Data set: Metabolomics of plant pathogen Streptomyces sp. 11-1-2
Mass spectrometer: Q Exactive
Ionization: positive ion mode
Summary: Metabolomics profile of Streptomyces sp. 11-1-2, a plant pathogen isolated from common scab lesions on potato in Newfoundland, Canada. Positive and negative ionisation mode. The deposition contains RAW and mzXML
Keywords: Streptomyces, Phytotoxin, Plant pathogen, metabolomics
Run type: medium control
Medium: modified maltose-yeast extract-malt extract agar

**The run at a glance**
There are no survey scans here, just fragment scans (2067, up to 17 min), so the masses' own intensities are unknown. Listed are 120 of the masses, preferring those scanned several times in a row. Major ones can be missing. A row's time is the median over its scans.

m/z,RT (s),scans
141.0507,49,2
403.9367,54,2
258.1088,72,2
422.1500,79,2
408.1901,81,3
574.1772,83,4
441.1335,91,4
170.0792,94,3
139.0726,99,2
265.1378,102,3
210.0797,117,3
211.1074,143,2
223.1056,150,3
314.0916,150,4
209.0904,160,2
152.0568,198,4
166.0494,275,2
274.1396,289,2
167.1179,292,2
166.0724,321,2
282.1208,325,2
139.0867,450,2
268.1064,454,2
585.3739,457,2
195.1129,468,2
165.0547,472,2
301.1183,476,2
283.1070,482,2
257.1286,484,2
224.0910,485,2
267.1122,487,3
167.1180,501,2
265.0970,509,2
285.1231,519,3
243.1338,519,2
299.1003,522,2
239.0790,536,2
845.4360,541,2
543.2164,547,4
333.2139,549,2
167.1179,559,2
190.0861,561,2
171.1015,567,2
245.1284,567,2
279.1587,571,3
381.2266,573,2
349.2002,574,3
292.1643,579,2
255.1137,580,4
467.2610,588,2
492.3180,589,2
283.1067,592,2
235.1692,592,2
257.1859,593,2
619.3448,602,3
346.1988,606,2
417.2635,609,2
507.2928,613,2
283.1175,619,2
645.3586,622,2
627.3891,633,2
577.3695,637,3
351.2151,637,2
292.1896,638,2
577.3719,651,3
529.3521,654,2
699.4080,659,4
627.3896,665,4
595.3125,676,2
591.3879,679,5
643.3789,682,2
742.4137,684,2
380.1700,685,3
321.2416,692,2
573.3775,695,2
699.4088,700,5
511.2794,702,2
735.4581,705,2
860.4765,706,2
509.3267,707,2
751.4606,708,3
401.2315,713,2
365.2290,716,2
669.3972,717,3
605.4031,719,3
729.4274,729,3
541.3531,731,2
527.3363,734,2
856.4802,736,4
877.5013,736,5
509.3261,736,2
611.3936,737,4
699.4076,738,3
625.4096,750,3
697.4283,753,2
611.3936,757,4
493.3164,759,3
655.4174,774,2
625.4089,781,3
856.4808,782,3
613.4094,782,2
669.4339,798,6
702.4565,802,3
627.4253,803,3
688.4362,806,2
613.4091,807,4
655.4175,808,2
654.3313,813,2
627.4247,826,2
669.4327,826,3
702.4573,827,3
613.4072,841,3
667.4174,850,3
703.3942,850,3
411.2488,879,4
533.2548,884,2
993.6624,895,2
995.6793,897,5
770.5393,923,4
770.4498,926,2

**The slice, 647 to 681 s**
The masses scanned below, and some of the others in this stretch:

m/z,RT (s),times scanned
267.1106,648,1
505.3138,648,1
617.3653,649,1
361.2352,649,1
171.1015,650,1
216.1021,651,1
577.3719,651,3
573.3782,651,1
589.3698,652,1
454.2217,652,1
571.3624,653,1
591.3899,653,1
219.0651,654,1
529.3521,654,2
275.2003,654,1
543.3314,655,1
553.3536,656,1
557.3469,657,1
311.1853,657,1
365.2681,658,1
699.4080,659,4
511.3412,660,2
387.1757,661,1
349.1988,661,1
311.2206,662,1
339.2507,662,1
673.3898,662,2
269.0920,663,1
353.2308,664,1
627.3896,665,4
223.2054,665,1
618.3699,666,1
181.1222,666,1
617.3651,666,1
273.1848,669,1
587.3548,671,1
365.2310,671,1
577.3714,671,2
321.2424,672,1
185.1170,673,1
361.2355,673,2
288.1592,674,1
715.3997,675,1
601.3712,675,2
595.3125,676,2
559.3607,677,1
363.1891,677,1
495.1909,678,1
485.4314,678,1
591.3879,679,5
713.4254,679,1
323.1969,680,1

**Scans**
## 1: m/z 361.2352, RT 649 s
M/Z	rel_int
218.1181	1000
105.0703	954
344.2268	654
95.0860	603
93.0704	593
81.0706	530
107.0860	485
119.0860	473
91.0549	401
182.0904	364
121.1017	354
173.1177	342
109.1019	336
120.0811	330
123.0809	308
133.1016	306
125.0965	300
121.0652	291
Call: By mass alone: 173.1177 C9H17O3+, 133.1016 C10H13+, 125.0965 C8H13O+, 123.0809 C8H11O+, 121.1017 C9H13+, 121.0652 C8H9O+, 120.0811 C8H10N+, 119.0860 C9H11+, 109.1019 C8H13+, 107.0860 C8H11+, 105.0703 C8H9+, 95.0860 C7H11+, 93.0704 C7H9+, 91.0549 C7H7+, 81.0706 C6H9+. Possible markers: 120.0811 (phenylalanine immonium), 91.0549 (benzyl or tropylium).

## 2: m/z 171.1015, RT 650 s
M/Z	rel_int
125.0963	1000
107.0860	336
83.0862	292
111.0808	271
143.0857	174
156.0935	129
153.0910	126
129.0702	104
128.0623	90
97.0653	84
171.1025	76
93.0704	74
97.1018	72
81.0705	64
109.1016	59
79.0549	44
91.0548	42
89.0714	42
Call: Ion formula C9H15O3+; adduct and structure open. This scan alone may not settle the call. (p = 0.98).
Peaks:
- m/z 79.0549 C6H7+ (loss of C3H8O3)
- m/z 81.0705 C6H9+ (loss of C3H6O3)
- m/z 83.0862 C6H11+ (loss of C3H4O3)
- m/z 91.0548 C7H7+
- m/z 93.0704 C7H9+ (loss of C2H6O3)
- m/z 97.0653 C6H9O+ (loss of C3H6O2)
- m/z 97.1018 C7H13+ (loss of C2H2O3)
- m/z 107.0860 C8H11+ (loss of CH2O2 + H2O)
- m/z 109.1016 C8H13+ (loss of CH2O3)
- m/z 111.0808 C7H11O+ (loss of C2H4O2)
- m/z 125.0963 C8H13O+ (loss of CH2O2)
- m/z 153.0910 C9H13O2+ (loss of H2O)
- m/z 171.1025 C9H15O3+ precursor

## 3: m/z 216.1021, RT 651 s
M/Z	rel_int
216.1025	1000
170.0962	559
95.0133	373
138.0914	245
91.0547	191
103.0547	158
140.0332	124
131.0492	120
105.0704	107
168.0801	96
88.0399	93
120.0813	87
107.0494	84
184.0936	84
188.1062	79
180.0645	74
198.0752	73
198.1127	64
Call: C13H14NO2+; most likely C13H13NO2 as [M+H]+. No structure assigned. (p = 0.92).
Peaks:
- m/z 88.0399 C3H6NO2+
- m/z 91.0547 C7H7+
- m/z 95.0133 C5H3O2+
- m/z 103.0547 C8H7+
- m/z 105.0704 C8H9+
- m/z 107.0494 C7H7O+
- m/z 120.0813 C8H10N+ (loss of C5H4O2)
- m/z 131.0492 C9H7O+ (loss of C4H7NO)
- m/z 168.0801 C12H10N+ (loss of CH4O2)
- m/z 170.0962 C12H12N+ (loss of CH2O2)
- m/z 216.1025 C13H14NO2+ precursor

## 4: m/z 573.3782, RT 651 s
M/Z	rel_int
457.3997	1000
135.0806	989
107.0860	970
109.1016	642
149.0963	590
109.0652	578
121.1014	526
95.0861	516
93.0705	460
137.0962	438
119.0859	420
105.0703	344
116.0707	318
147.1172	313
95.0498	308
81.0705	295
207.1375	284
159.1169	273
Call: By mass alone: 159.1169 C12H15+, 149.0963 C10H13O+, 147.1172 C11H15+, 137.0962 C9H13O+, 135.0806 C9H11O+, 121.1014 C9H13+, 119.0859 C9H11+, 116.0707 C5H10NO2+, 109.1016 C8H13+, 109.0652 C7H9O+, 107.0860 C8H11+, 105.0703 C8H9+, 95.0861 C7H11+, 95.0498 C6H7O+, 93.0705 C7H9+, 81.0705 C6H9+.

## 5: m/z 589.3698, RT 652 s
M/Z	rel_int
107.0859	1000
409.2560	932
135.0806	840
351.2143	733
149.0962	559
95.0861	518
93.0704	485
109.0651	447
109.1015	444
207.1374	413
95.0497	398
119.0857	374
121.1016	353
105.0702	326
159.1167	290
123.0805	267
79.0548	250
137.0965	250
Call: By mass alone: 159.1167 C12H15+, 149.0962 C10H13O+, 137.0965 C9H13O+, 135.0806 C9H11O+, 123.0805 C8H11O+, 121.1016 C9H13+, 119.0857 C9H11+, 109.1015 C8H13+, 109.0651 C7H9O+, 107.0859 C8H11+, 105.0702 C8H9+, 95.0861 C7H11+, 95.0497 C6H7O+, 93.0704 C7H9+, 79.0548 C6H7+. Candidate ion formulas, none certain: C29H53N2O10+ 0.43.

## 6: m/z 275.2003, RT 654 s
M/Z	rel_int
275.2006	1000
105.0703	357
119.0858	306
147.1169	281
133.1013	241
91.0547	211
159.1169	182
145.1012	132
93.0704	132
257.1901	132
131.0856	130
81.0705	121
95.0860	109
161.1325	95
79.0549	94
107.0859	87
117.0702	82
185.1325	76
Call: Ion formula C18H27O2+; adduct and structure open. (p = 1.00).
Peaks:
- m/z 79.0549 C6H7+
- m/z 81.0705 C6H9+
- m/z 91.0547 C7H7+
- m/z 93.0704 C7H9+
- m/z 95.0860 C7H11+
- m/z 105.0703 C8H9+
- m/z 107.0859 C8H11+
- m/z 117.0702 C9H9+
- m/z 119.0858 C9H11+
- m/z 131.0856 C10H11+
- m/z 133.1013 C10H13+
- m/z 145.1012 C11H13+
- m/z 147.1169 C11H15+
- m/z 159.1169 C12H15+
- m/z 161.1325 C12H17+
- m/z 185.1325 C14H17+ (loss of C4H10O2)
- m/z 257.1901 C18H25O+ (loss of H2O)
- m/z 275.2006 C18H27O2+ precursor

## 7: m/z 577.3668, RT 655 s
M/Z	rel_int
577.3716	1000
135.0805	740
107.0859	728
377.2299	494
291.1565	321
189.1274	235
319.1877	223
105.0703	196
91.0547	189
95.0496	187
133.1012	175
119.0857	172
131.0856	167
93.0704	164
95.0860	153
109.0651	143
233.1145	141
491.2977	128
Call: By mass alone: 135.0805 C9H11O+, 133.1012 C10H13+, 131.0856 C10H11+, 119.0857 C9H11+, 109.0651 C7H9O+, 107.0859 C8H11+, 105.0703 C8H9+, 95.0860 C7H11+, 95.0496 C6H7O+, 93.0704 C7H9+, 91.0547 C7H7+. Possible markers: 91.0547 (benzyl or tropylium).

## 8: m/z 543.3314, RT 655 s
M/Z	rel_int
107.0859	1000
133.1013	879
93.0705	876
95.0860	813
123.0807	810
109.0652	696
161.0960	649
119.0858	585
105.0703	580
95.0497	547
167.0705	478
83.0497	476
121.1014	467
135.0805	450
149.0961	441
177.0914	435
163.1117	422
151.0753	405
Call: By mass alone: 163.1117 C11H15O+, 149.0961 C10H13O+, 135.0805 C9H11O+, 133.1013 C10H13+, 123.0807 C8H11O+, 121.1014 C9H13+, 119.0858 C9H11+, 109.0652 C7H9O+, 107.0859 C8H11+, 105.0703 C8H9+, 95.0860 C7H11+, 95.0497 C6H7O+, 93.0705 C7H9+, 83.0497 C5H7O+.

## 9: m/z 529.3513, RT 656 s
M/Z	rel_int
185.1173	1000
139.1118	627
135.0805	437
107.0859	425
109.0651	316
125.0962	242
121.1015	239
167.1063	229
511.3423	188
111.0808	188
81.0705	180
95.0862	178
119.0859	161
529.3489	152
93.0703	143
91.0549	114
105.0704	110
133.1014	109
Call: Ion formula C32H49O6+; adduct and structure open. (p = 0.97).
Peaks:
- m/z 81.0705 C6H9+
- m/z 91.0549 C7H7+
- m/z 93.0703 C7H9+
- m/z 95.0862 C7H11+
- m/z 105.0704 C8H9+
- m/z 107.0859 C8H11+
- m/z 109.0651 C7H9O+
- m/z 111.0808 C7H11O+
- m/z 119.0859 C9H11+
- m/z 121.1015 C9H13+
- m/z 125.0962 C8H13O+
- m/z 133.1014 C10H13+
- m/z 135.0805 C9H11O+
- m/z 139.1118 C9H15O+
- m/z 167.1063 C10H15O2+
- m/z 185.1173 C10H17O3+
- m/z 511.3423 C32H47O5+ (loss of H2O)
- m/z 529.3489 C32H49O6+ precursor

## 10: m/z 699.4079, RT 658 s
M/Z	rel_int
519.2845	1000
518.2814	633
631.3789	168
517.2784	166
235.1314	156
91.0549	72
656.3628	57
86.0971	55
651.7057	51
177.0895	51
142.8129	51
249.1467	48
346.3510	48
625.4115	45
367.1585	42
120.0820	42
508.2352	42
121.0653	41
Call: By mass alone: 91.0549 C7H7+, 86.0971 C5H12N+.

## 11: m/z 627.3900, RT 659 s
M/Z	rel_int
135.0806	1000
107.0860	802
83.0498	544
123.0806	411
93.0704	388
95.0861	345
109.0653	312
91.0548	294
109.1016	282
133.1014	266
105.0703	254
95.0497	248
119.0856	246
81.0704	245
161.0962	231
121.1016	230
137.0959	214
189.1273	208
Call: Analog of carbenoxolone (CC1(C(=O)O)CCC2(C)CCC3(C)C(=CC(=O)C4C5(C)CCC(OC(=O)CCC(=O)O)C(C)(C)C5CCC43C)C2C1); mass difference +56.0262, +C3H4O. Formula C37H54O8, [M+H]+. The formula is firmer than the structure.
Peaks:
- m/z 81.0704 C6H9+
- m/z 83.0498 C5H7O+
- m/z 91.0548 C7H7+
- m/z 93.0704 C7H9+
- m/z 95.0497 C6H7O+
- m/z 95.0861 C7H11+
- m/z 105.0703 C8H9+
- m/z 107.0860 C8H11+
- m/z 109.0653 C7H9O+
- m/z 109.1016 C8H13+
- m/z 119.0856 C9H11+
- m/z 121.1016 C9H13+
- m/z 123.0806 C8H11O+
- m/z 133.1014 C10H13+
- m/z 135.0806 C9H11O+
- m/z 137.0959 C9H13O+
- m/z 161.0962 C11H13O+
- m/z 189.1273 C13H17O+

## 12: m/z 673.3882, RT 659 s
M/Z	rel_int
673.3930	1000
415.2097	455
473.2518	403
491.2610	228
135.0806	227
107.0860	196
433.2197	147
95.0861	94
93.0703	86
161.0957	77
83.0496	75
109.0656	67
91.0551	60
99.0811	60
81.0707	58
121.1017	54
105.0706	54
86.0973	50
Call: By mass alone: 135.0806 C9H11O+, 121.1017 C9H13+, 107.0860 C8H11+, 105.0706 C8H9+, 99.0811 C6H11O+, 95.0861 C7H11+, 93.0703 C7H9+, 83.0496 C5H7O+.

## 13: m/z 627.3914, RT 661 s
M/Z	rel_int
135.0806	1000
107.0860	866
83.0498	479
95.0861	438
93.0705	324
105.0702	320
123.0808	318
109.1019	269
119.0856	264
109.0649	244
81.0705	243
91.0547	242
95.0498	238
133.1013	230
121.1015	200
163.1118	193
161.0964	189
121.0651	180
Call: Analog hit: carbenoxolone | CC1(C(=O)O)CCC2(C)CCC3(C)C(=CC(=O)C4C5(C)CCC(OC(=O)CCC(=O)O)C(C)(C)C5CCC43C)C2C1 | [M+H]+ | delta +56.0262 | +C3H4O. So [M+H]+ of C37H54O8. Treat the relationship as a lead only.
Peaks:
- m/z 81.0705 C6H9+
- m/z 83.0498 C5H7O+
- m/z 91.0547 C7H7+
- m/z 93.0705 C7H9+
- m/z 95.0498 C6H7O+
- m/z 95.0861 C7H11+
- m/z 105.0702 C8H9+
- m/z 107.0860 C8H11+
- m/z 109.0649 C7H9O+
- m/z 109.1019 C8H13+
- m/z 119.0856 C9H11+
- m/z 121.0651 C8H9O+
- m/z 121.1015 C9H13+
- m/z 123.0808 C8H11O+
- m/z 133.1013 C10H13+
- m/z 135.0806 C9H11O+
- m/z 161.0964 C11H13O+
- m/z 163.1118 C11H15O+

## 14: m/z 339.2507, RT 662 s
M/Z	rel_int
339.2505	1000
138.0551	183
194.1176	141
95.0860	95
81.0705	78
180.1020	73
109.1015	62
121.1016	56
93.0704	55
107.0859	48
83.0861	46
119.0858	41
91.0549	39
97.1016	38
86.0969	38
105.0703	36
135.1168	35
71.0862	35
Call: By mass alone: 138.0551 C7H8NO2+, 135.1168 C10H15+, 121.1016 C9H13+, 119.0858 C9H11+, 109.1015 C8H13+, 107.0859 C8H11+, 105.0703 C8H9+, 97.1016 C7H13+, 95.0860 C7H11+, 93.0704 C7H9+, 91.0549 C7H7+, 86.0969 C5H12N+, 83.0861 C6H11+, 81.0705 C6H9+, 71.0862 C5H11+. Possible markers: 91.0549 (benzyl or tropylium), 86.0969 (leucine or isoleucine immonium).

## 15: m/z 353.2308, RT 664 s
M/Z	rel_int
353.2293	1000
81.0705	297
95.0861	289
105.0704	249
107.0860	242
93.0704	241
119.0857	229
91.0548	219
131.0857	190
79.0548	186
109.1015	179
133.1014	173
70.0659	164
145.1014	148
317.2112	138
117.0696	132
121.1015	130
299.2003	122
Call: Neutral losses: 2 H2O to 317.2112, 3 H2O to 299.2003. By mass alone: 145.1014 C11H13+, 133.1014 C10H13+, 131.0857 C10H11+, 121.1015 C9H13+, 119.0857 C9H11+, 117.0696 C9H9+, 109.1015 C8H13+, 107.0860 C8H11+, 105.0704 C8H9+, 95.0861 C7H11+, 93.0704 C7H9+, 91.0548 C7H7+, 81.0705 C6H9+, 79.0548 C6H7+. Possible markers: 91.0548 (benzyl or tropylium).

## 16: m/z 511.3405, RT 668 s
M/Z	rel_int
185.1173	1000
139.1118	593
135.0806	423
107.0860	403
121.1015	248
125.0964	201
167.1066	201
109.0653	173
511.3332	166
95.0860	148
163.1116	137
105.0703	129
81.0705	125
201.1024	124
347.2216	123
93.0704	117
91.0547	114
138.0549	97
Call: Ion formula C32H47O5+; adduct and structure open. (p = 1.00).
Peaks:
- m/z 81.0705 C6H9+
- m/z 91.0547 C7H7+
- m/z 93.0704 C7H9+
- m/z 95.0860 C7H11+
- m/z 105.0703 C8H9+
- m/z 107.0860 C8H11+
- m/z 109.0653 C7H9O+
- m/z 121.1015 C9H13+
- m/z 125.0964 C8H13O+
- m/z 135.0806 C9H11O+
- m/z 139.1118 C9H15O+
- m/z 163.1116 C11H15O+
- m/z 167.1066 C10H15O2+
- m/z 185.1173 C10H17O3+
- m/z 347.2216 C21H31O4+

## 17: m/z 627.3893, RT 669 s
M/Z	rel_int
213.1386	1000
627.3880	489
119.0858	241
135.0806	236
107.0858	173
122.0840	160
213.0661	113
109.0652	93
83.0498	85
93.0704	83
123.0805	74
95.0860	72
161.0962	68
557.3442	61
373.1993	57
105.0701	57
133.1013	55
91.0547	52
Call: By mass alone: 135.0806 C9H11O+, 133.1013 C10H13+, 123.0805 C8H11O+, 119.0858 C9H11+, 109.0652 C7H9O+, 107.0858 C8H11+, 105.0701 C8H9+, 95.0860 C7H11+, 93.0704 C7H9+, 91.0547 C7H7+, 83.0498 C5H7O+.

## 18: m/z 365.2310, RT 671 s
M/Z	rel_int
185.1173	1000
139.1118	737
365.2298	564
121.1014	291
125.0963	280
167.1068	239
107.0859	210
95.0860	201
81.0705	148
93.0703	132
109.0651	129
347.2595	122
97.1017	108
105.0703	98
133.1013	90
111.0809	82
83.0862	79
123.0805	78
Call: By mass alone: 139.1118 C9H15O+, 133.1013 C10H13+, 125.0963 C8H13O+, 123.0805 C8H11O+, 121.1014 C9H13+, 111.0809 C7H11O+, 109.0651 C7H9O+, 107.0859 C8H11+, 105.0703 C8H9+, 97.1017 C7H13+, 95.0860 C7H11+, 93.0703 C7H9+, 83.0862 C6H11+, 81.0705 C6H9+. Candidate ion formulas, none certain: C21H33O5+ 0.42. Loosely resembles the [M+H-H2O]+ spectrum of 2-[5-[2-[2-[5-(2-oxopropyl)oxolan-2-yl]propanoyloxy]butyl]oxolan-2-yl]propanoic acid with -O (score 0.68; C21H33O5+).

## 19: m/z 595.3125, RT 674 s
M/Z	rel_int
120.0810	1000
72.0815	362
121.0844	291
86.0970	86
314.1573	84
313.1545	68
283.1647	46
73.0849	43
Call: By mass alone: 120.0810 C8H10N+, 86.0970 C5H12N+, 72.0815 C4H10N+. Possible markers: 120.0810 (phenylalanine immonium). Candidate ion formulas, none certain: C32H43N4O7+ 0.09.

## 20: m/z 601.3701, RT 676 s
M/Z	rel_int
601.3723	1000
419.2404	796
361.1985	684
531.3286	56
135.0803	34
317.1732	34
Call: C33H54NaO8+; most likely C33H54O8 as [M+Na]+. No structure assigned. (p = 0.79).
Peaks:
- m/z 135.0803 C9H11O+
- m/z 317.1732 C17H26NaO4+
- m/z 361.1985 C19H30NaO5+
- m/z 419.2404 C22H36NaO6+
- m/z 531.3286 C29H48NaO7+ (loss of C4H6O)
- m/z 601.3723 C33H54NaO8+ precursor

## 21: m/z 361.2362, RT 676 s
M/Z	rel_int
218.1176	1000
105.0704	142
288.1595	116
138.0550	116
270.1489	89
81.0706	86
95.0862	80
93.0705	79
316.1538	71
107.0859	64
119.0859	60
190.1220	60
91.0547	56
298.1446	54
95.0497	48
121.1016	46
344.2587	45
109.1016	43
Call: By mass alone: 138.0550 C7H8NO2+, 119.0859 C9H11+, 107.0859 C8H11+, 105.0704 C8H9+, 95.0862 C7H11+, 93.0705 C7H9+, 91.0547 C7H7+, 81.0706 C6H9+.

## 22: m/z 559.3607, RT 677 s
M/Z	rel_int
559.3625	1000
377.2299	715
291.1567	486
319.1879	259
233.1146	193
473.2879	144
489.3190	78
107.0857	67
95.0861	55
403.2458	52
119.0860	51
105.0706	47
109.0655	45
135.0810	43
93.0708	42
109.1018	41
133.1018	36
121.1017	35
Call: By mass alone: 135.0810 C9H11O+, 133.1018 C10H13+, 119.0860 C9H11+, 109.1018 C8H13+, 109.0655 C7H9O+, 107.0857 C8H11+, 105.0706 C8H9+, 95.0861 C7H11+. Candidate ion formulas, none certain: C31H52NaO7+ 0.31.

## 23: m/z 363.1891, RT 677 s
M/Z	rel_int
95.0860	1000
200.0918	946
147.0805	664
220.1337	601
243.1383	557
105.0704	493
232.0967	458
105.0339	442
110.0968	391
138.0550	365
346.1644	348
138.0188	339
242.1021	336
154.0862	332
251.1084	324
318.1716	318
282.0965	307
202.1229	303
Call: Ion formula probably C17H28N2NaO5+. The call may need more than this one scan. (p = 0.52).
Peaks:
- m/z 95.0860 C7H11+
- m/z 105.0339 C7H5O+
- m/z 105.0704 C8H9+
- m/z 110.0968 C7H12N+
- m/z 138.0188 C6H4NO3+
- m/z 138.0550 C7H8NO2+
- m/z 147.0805 C10H11O+
- m/z 154.0862 C8H12NO2+
- m/z 200.0918 C9H14NO4+
- m/z 202.1229 C13H16NO+
- m/z 220.1337 C13H18NO2+
- m/z 242.1021 C11H16NO5+
- m/z 243.1383 C16H19O2+

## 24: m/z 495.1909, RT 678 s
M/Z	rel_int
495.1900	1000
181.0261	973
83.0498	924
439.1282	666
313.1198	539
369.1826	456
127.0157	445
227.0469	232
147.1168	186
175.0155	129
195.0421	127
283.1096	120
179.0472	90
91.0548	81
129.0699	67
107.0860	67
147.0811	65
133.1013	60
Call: Neutral losses: C4H8 to 439.1282. Candidate ion formulas, none certain: C21H37O9P2+ 0.68. Top candidate: [M+H]+ of C21H36O9P2. Under C21H37O9P2+: fragment formulas: 439.1282 C17H29O9P2+, 369.1826 C19H30O5P+, 313.1198 C15H22O5P+, 283.1096 C14H20O4P+, 227.0469 C10H12O4P+, 195.0421 C6H12O5P+, 181.0261 C5H10O5P+, 179.0472 C6H12O4P+, 175.0155 C6H8O4P+, 147.1168 C11H15+, 147.0811 C10H11O+, 133.1013 C10H13+, 129.0699 C10H9+, 127.0157 C2H8O4P+, 107.0860 C8H11+, 91.0548 C7H7+, 83.0498 C5H7O+.

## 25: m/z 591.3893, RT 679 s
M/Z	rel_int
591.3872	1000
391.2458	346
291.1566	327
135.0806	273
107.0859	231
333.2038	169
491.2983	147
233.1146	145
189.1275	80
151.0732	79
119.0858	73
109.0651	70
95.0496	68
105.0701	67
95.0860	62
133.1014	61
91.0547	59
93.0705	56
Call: By mass alone: 135.0806 C9H11O+, 133.1014 C10H13+, 119.0858 C9H11+, 109.0651 C7H9O+, 107.0859 C8H11+, 105.0701 C8H9+, 95.0860 C7H11+, 95.0496 C6H7O+, 93.0705 C7H9+, 91.0547 C7H7+. Possible markers: 91.0547 (benzyl or tropylium).

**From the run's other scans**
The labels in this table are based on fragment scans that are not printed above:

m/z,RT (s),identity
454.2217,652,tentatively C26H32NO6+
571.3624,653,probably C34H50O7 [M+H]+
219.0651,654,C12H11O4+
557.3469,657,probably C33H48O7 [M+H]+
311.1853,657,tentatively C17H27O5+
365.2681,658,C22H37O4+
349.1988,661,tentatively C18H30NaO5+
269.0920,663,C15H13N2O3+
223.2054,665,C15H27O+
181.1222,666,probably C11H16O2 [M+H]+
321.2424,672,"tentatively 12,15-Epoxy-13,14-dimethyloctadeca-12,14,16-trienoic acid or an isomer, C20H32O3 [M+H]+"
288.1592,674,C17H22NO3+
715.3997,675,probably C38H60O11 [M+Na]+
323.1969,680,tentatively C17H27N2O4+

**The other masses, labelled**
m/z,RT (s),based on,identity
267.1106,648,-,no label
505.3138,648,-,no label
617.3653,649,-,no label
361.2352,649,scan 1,no label
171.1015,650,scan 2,probably C9H15O3+
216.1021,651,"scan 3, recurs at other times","probably C13H13NO2 [M+H]+ (perhaps background, or a peak's tail)"
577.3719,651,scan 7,no label
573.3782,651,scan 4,no label
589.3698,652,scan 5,no label
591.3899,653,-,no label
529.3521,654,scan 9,C32H49O6+
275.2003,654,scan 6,C18H27O2+
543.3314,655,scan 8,no label
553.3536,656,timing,probably [M+H-H2O]+ of the molecule that gives 571.3624 (C34H50O7)
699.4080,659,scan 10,no label
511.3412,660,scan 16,C32H47O5+
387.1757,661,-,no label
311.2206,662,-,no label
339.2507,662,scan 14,no label
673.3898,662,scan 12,no label
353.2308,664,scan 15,no label
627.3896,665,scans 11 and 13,probably C37H54O8 [M+H]+
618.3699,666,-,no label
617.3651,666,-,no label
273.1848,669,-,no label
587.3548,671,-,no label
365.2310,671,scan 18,no label
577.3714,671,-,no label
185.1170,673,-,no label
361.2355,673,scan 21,no label
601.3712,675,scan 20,probably C33H54O8 [M+Na]+
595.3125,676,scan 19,no label
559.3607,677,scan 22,no label
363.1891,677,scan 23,tentatively C17H28N2NaO5+
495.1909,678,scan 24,no label
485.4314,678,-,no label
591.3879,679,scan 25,no label
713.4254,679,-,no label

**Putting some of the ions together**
- At 653 s, 2 masses probably come from one molecule, C34H50O7: 571.3624 [M+H]+ and 553.3536 [M+H-H2O]+.